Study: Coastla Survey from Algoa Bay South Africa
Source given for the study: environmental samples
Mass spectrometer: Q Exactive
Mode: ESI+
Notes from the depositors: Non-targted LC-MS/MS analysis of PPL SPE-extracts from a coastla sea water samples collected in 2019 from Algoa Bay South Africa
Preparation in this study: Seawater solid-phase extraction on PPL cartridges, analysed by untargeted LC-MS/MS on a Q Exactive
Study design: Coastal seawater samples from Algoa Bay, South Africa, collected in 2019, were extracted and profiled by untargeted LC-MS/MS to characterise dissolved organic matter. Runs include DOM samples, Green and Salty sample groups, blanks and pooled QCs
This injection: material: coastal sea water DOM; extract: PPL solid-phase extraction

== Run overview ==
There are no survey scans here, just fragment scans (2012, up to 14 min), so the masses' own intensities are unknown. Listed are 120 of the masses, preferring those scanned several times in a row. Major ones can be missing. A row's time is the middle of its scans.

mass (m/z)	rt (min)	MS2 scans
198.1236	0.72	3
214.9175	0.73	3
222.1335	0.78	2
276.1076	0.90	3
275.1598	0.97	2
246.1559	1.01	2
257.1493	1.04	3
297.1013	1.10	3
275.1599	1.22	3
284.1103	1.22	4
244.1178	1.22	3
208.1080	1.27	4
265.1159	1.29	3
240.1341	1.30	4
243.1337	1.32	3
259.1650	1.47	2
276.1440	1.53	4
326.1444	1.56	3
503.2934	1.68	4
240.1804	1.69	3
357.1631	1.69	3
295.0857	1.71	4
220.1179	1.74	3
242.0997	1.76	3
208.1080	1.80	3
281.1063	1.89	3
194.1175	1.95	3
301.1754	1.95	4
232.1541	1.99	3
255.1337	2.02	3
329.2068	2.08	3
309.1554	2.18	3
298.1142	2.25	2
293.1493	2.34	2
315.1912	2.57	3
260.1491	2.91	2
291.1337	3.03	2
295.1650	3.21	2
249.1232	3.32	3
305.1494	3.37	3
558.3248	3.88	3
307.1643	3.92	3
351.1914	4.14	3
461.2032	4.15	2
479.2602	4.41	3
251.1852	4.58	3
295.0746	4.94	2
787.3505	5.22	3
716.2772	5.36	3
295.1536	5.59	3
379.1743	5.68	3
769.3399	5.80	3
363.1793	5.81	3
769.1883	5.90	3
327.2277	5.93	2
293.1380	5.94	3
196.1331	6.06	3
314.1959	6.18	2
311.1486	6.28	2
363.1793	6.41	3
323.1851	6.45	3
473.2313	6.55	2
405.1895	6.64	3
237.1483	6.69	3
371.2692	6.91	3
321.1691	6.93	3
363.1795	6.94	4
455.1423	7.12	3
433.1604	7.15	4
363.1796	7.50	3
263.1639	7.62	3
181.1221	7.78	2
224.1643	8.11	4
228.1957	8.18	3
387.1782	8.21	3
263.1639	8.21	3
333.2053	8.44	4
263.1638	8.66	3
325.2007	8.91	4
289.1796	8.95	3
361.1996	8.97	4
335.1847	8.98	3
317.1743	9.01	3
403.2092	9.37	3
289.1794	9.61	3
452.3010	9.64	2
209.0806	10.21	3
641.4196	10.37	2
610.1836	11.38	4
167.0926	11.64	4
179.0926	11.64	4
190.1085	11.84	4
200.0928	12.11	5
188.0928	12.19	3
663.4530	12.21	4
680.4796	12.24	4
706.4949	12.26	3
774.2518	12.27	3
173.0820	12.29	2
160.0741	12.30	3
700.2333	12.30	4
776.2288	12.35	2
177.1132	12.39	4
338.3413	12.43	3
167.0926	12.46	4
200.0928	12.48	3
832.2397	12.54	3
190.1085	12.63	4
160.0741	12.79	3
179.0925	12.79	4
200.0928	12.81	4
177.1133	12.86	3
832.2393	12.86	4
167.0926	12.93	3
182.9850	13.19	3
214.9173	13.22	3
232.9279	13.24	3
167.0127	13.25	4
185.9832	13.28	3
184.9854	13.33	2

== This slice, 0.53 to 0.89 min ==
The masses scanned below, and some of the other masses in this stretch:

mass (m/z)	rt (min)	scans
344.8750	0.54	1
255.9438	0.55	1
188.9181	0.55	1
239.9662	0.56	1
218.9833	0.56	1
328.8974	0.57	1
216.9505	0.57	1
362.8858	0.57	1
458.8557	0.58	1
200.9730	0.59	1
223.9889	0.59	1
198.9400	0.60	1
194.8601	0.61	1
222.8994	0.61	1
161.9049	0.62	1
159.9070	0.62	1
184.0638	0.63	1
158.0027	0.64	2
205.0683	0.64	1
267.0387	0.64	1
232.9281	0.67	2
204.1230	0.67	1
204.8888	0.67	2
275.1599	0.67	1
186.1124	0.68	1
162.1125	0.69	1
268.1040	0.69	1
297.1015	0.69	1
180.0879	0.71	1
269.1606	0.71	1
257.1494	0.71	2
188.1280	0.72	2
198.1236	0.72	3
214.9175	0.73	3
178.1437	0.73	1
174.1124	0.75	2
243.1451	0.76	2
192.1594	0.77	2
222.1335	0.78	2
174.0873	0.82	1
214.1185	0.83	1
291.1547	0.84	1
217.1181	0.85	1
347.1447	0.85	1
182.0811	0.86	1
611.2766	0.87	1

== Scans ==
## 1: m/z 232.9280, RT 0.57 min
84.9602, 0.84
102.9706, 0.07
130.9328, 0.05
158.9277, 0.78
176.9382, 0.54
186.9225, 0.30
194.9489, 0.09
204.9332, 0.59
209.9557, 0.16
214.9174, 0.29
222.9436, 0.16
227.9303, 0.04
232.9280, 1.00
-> Reads as inorganic or metal-containing ion.

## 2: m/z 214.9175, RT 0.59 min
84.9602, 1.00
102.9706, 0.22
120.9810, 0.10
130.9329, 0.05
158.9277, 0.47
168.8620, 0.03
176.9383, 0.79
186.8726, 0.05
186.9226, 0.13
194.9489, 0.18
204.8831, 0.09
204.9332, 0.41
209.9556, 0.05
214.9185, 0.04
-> Reads as inorganic or metal-containing ion.

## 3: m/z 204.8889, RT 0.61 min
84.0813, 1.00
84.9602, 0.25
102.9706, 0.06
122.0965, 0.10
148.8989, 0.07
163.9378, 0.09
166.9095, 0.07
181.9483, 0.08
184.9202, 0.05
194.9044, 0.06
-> Reads as inorganic or metal-containing ion.

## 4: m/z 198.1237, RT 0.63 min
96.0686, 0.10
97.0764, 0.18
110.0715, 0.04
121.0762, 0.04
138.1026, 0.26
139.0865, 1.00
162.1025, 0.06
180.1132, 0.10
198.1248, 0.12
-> Fragments: 139.0865 C7H11N2O+, 138.1026 C7H12N3+. Ion formula C9H16N3O2+; adduct and structure open.

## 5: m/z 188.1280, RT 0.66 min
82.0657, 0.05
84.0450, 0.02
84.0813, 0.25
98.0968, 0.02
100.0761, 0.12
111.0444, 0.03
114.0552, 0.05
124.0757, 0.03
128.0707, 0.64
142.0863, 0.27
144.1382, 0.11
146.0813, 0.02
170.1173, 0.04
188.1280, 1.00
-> Fragments: 144.1382 C8H18NO+, 142.0863 C7H12NO2+, 128.0707 C6H10NO2+, 114.0552 C5H8NO2+, 100.0761 C5H10NO+, 84.0813 C5H10N+. Ion formula C9H18NO3+; adduct and structure open.

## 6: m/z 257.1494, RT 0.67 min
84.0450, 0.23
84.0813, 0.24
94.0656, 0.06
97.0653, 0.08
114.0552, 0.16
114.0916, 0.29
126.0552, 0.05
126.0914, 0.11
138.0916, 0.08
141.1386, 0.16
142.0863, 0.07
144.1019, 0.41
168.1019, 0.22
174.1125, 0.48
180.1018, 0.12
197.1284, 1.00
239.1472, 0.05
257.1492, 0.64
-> Assigned ions: 197.1284 C10H17N2O2+, 174.1125 C8H16NO3+, 144.1019 C7H14NO2+, 114.0916 C6H12NO+. Ion formula C12H21N2O4+; adduct and structure open.

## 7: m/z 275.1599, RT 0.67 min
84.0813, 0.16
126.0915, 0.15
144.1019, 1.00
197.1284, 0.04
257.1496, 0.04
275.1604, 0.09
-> Assigned ions: 144.1019 C7H14NO2+, 126.0915 C7H12NO+, 84.0813 C5H10N+. Likely formula C12H22N2O5 ([M+H]+, ion C12H23N2O5+). Likely class: Carboxylic acids and derivatives.

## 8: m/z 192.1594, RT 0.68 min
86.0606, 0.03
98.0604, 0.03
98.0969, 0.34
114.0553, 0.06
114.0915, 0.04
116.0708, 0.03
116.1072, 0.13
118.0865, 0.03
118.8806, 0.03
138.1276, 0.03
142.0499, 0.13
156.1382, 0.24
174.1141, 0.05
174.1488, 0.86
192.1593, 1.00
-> Losses: H2O (water) to 174.1488, H4O2 (two waters) to 156.1382. C9H21NO3, [M+H]+: Triisopropanolamine or an isomer (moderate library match). CC(O)CN(CC(C)O)CC(C)O

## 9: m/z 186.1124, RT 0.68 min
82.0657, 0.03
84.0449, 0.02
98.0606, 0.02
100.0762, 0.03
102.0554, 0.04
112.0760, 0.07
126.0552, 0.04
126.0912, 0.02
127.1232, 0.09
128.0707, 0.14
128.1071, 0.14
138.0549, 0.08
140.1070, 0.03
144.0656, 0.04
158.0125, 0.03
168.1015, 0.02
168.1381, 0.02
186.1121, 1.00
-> Neutral losses: H2O to 168.1015, C3H6 to 144.0656, CH2O2 to 140.1070, C2H4O2 to 126.0912. Fragment formulas: 138.0549 C7H8NO2+, 128.1071 C7H14NO+, 128.0707 C6H10NO2+, 126.0552 C6H8NO2+, 112.0760 C6H10NO+, 102.0554 C4H8NO2+. Likely formula C9H15NO3 ([M+H]+, ion C9H16NO3+).
Possible structures for C9H15NO3 [M+H]+ (probability): CC(=O)CC(C)NC1CCOC1=O (in silico) 13% | CC(=O)C=C(C)NCCCC(=O)O (in silico) 3% | other 84%

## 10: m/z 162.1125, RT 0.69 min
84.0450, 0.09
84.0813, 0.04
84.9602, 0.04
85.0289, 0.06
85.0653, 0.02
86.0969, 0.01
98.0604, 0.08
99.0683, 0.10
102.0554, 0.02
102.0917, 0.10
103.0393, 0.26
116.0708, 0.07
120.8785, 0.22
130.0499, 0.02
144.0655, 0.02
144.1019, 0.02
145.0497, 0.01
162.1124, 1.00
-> Assigned ions: 103.0393 C4H7O3+, 102.0917 C5H12NO+, 84.0450 C4H6NO+. Ion formula C7H16NO3+; adduct and structure open.

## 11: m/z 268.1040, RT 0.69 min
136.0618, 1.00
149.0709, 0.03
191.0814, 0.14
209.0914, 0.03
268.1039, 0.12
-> Neutral losses: C5H8O4 to 136.0618. [M+H]+ of C10H13N5O4, probably Adenosine, Nc1ncnc2c1ncn2C1OC(CO)C(O)C1O. Likely class: Purine nucleosides.
Possible structures for C10H13N5O4 [M+H]+ (probability): Adenosine, Nc1ncnc2c1ncn2C1OC(CO)C(O)C1O 78% | other 22%

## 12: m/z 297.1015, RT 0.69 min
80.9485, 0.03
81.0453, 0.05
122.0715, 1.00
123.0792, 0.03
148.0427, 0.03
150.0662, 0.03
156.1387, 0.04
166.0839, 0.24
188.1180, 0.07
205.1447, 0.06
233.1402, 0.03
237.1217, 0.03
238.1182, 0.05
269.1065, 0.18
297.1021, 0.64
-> Assigned ions: 269.1065 C11H17N4O2S+, 122.0715 C6H8N3+. Ion formula C12H17N4O3S+; adduct and structure open. Likely class: Diazines.

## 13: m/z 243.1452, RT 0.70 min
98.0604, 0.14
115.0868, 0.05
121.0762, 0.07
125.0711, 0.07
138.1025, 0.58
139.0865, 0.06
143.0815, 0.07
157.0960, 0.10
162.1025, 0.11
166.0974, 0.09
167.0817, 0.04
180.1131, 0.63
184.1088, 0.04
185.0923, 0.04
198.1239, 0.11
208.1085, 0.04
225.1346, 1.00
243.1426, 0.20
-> Peaks explained: 225.1346 C10H17N4O2+, 180.1131 C9H14N3O+, 138.1025 C7H12N3+. Best ion formula, uncertain: C10H19N4O3+.

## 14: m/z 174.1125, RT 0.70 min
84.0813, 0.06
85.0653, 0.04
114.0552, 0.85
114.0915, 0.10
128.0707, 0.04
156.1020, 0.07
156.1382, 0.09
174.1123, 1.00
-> Ion formula C8H16NO3+; adduct and structure open.

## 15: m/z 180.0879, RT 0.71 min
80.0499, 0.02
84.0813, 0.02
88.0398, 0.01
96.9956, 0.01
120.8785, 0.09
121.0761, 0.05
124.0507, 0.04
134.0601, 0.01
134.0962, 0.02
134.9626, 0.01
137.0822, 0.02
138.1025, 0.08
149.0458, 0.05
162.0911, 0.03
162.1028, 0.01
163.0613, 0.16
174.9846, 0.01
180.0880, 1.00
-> Fragment formulas: 163.0613 C7H7N4O+, 149.0458 C6H5N4O+, 124.0507 C5H6N3O+. Likely formula C7H9N5O ([M+H]+, ion C7H10N5O+).
Possible structures for C7H9N5O [M+H]+ (probability): 7-deaza-7-aminomethyl-guanine, NCc1c[nH]c2[nH]c(N)nc(=O)c12 38% | 1,3-Dimethylisoguanine, Cn1c2ncnc-2c(N)n(C)c1=O 7% | 2-amino-1,7-dimethylpurin-6-one, Cn1c(N)nc2ncn(C)c2c1=O 4% | other 51%

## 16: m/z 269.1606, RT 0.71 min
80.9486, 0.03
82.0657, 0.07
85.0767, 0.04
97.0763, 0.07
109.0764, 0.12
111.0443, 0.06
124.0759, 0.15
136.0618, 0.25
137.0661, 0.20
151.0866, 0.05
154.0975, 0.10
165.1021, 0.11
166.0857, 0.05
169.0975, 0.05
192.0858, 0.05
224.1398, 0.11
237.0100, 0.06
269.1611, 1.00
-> Neutral losses: CH3NO to 224.1398. By mass alone: 154.0975 C7H12N3O+, 124.0759 C7H10NO+, 109.0764 C6H9N2+, 97.0763 C5H9N2+, 82.0657 C5H8N+. Formula: undetermined. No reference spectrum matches.

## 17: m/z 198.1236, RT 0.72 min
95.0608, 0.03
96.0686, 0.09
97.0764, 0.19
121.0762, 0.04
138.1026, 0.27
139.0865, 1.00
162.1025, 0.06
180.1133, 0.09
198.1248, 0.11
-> Assigned ions: 139.0865 C7H11N2O+, 138.1026 C7H12N3+, 97.0764 C5H9N2+. Ion formula C9H16N3O2+; adduct and structure open.

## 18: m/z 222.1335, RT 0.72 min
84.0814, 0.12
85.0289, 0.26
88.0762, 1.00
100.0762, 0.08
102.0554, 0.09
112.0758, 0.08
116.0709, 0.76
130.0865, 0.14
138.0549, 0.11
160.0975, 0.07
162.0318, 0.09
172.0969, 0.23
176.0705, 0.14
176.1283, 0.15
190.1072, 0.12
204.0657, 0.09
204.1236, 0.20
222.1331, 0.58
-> Assigned product ions: 116.0709 C5H10NO2+, 88.0762 C4H10NO+. Likely formula C9H19NO5 ([M+H]+, ion C9H20NO5+).

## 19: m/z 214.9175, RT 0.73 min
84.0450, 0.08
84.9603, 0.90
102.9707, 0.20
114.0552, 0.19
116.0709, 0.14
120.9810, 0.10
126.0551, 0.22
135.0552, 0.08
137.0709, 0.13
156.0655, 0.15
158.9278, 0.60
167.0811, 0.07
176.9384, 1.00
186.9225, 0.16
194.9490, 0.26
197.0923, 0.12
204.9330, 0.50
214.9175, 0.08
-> Reads as inorganic or metal-containing ion.

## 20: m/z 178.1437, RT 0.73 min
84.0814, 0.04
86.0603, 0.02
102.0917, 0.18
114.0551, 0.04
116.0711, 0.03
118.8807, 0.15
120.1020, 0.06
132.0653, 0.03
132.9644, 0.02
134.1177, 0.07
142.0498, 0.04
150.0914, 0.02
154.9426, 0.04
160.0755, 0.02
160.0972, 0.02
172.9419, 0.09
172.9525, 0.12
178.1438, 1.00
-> Assigned product ions: 134.1177 C6H16NO2+, 102.0917 C5H12NO+. Likely formula C8H19NO3 ([M+H]+, ion C8H20NO3+).

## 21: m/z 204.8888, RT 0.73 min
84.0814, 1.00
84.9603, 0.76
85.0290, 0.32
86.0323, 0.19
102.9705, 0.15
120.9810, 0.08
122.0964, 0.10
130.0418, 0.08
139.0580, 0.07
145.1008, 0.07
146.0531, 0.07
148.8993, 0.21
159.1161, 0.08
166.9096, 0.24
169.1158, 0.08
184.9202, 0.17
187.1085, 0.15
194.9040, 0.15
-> Reads as inorganic or metal-containing ion.

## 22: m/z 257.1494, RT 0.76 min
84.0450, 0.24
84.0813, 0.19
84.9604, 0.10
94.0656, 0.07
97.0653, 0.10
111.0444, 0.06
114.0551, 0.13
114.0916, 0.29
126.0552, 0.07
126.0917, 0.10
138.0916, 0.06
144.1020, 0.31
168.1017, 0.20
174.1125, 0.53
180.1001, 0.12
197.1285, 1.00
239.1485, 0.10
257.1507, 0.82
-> Fragment formulas: 197.1285 C10H17N2O2+, 174.1125 C8H16NO3+, 144.1020 C7H14NO2+. Ion formula C12H21N2O4+; adduct and structure open.

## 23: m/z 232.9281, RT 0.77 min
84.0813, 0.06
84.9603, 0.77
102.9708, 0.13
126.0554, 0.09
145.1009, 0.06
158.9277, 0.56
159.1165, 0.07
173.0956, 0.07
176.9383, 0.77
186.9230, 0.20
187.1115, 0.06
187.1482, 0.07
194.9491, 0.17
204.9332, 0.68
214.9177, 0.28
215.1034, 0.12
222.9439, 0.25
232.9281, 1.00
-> Reads as inorganic or metal-containing ion.

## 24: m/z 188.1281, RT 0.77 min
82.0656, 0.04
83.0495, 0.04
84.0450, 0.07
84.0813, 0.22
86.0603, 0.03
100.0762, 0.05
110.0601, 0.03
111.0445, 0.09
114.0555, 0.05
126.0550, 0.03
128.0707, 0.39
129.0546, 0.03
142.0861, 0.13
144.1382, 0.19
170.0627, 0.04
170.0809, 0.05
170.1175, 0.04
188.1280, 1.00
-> Assigned ions: 144.1382 C8H18NO+, 142.0861 C7H12NO2+, 128.0707 C6H10NO2+, 84.0813 C5H10N+. Ion formula C9H18NO3+; adduct and structure open.

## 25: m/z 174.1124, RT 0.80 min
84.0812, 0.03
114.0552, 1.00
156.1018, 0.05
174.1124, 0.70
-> Peaks explained: 156.1018 C8H14NO2+, 114.0552 C5H8NO2+. Ion formula C8H16NO3+; adduct and structure open.

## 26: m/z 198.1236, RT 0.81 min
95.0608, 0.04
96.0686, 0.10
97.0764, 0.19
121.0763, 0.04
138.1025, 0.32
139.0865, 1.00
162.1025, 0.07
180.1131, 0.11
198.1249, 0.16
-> Assigned ions: 180.1131 C9H14N3O+, 162.1025 C9H12N3+, 139.0865 C7H11N2O+, 138.1025 C7H12N3+, 97.0764 C5H9N2+, 95.0608 C5H7N2+. Ion formula C9H16N3O2+; adduct and structure open.

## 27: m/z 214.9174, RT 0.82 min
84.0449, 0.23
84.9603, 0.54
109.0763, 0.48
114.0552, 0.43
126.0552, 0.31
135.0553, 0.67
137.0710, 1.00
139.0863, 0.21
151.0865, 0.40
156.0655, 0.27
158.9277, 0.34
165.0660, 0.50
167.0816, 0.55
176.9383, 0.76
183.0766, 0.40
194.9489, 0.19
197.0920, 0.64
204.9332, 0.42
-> Reads as inorganic or metal-containing ion. A better scan would help confirm this.

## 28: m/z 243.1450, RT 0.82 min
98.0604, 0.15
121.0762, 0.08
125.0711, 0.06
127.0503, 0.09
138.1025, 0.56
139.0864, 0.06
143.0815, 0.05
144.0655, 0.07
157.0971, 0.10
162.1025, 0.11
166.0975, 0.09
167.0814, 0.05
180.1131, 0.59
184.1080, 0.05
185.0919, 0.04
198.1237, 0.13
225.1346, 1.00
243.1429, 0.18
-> Peaks explained: 225.1346 C10H17N4O2+, 198.1237 C9H16N3O2+, 180.1131 C9H14N3O+, 162.1025 C9H12N3+, 138.1025 C7H12N3+, 98.0604 C5H8NO+. Best ion formula, uncertain: C10H19N4O3+.

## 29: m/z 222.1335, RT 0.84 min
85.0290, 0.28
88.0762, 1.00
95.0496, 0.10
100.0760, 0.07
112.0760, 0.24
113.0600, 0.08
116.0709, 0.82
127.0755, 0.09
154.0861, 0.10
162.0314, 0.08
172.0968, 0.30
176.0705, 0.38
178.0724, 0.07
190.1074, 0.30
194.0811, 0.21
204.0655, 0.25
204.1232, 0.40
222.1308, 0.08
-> Assigned product ions: 204.1232 C9H18NO4+, 116.0709 C5H10NO2+, 88.0762 C4H10NO+. Ion formula C9H20NO5+; adduct and structure open.

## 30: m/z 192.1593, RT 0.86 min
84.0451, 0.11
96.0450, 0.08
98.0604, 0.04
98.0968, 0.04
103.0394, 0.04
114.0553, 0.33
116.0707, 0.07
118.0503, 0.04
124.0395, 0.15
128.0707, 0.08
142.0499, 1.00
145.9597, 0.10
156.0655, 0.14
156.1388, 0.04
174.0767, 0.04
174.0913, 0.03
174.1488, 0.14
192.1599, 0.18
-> Neutral losses: H2O to 174.1488. Assigned product ions: 174.1488 C9H20NO2+, 98.0968 C6H12N+, 98.0604 C5H8NO+, 84.0451 C4H6NO+. Best ion formula, uncertain: C9H22NO3+. Much of the strong signal is not assigned to this ion.

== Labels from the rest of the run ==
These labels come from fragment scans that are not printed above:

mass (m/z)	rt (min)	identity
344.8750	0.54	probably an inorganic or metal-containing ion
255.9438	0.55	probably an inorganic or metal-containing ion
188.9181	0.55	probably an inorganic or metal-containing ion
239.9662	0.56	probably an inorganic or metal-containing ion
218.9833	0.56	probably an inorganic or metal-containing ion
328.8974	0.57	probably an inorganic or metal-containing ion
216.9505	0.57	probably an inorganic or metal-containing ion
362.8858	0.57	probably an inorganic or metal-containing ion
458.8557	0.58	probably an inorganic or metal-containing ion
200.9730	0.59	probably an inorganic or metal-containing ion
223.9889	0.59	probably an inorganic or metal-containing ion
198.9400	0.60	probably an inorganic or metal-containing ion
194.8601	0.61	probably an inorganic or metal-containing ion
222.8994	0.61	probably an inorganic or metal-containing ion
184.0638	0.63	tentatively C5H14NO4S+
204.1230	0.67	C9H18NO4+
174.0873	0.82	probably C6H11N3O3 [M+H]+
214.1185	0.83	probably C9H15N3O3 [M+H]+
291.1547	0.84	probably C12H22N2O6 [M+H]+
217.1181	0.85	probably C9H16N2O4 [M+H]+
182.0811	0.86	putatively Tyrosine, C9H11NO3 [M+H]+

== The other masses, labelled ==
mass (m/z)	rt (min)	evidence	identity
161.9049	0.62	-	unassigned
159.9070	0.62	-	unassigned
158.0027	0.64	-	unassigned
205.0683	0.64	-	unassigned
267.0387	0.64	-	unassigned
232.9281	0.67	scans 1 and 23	probably an inorganic or metal-containing ion
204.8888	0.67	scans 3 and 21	probably an inorganic or metal-containing ion
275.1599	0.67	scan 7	probably C12H22N2O5 [M+H]+
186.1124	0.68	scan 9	probably C9H15NO3 [M+H]+
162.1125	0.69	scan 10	C7H16NO3+
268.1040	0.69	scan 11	likely Adenosine, C10H13N5O4 [M+H]+
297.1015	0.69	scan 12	C12H17N4O3S+
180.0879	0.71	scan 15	probably C7H9N5O [M+H]+
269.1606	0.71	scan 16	unassigned
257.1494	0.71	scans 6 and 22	C12H21N2O4+
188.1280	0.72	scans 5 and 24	C9H18NO3+
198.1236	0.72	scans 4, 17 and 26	C9H16N3O2+
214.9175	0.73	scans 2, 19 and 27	probably an inorganic or metal-containing ion
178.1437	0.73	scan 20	probably C8H19NO3 [M+H]+
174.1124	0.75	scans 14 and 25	C8H16NO3+
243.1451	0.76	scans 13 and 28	tentatively C10H19N4O3+
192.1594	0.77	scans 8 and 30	tentatively Triisopropanolamine or an isomer, C9H21NO3 [M+H]+, usually a lab contaminant
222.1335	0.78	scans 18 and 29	probably C9H19NO5 [M+H]+
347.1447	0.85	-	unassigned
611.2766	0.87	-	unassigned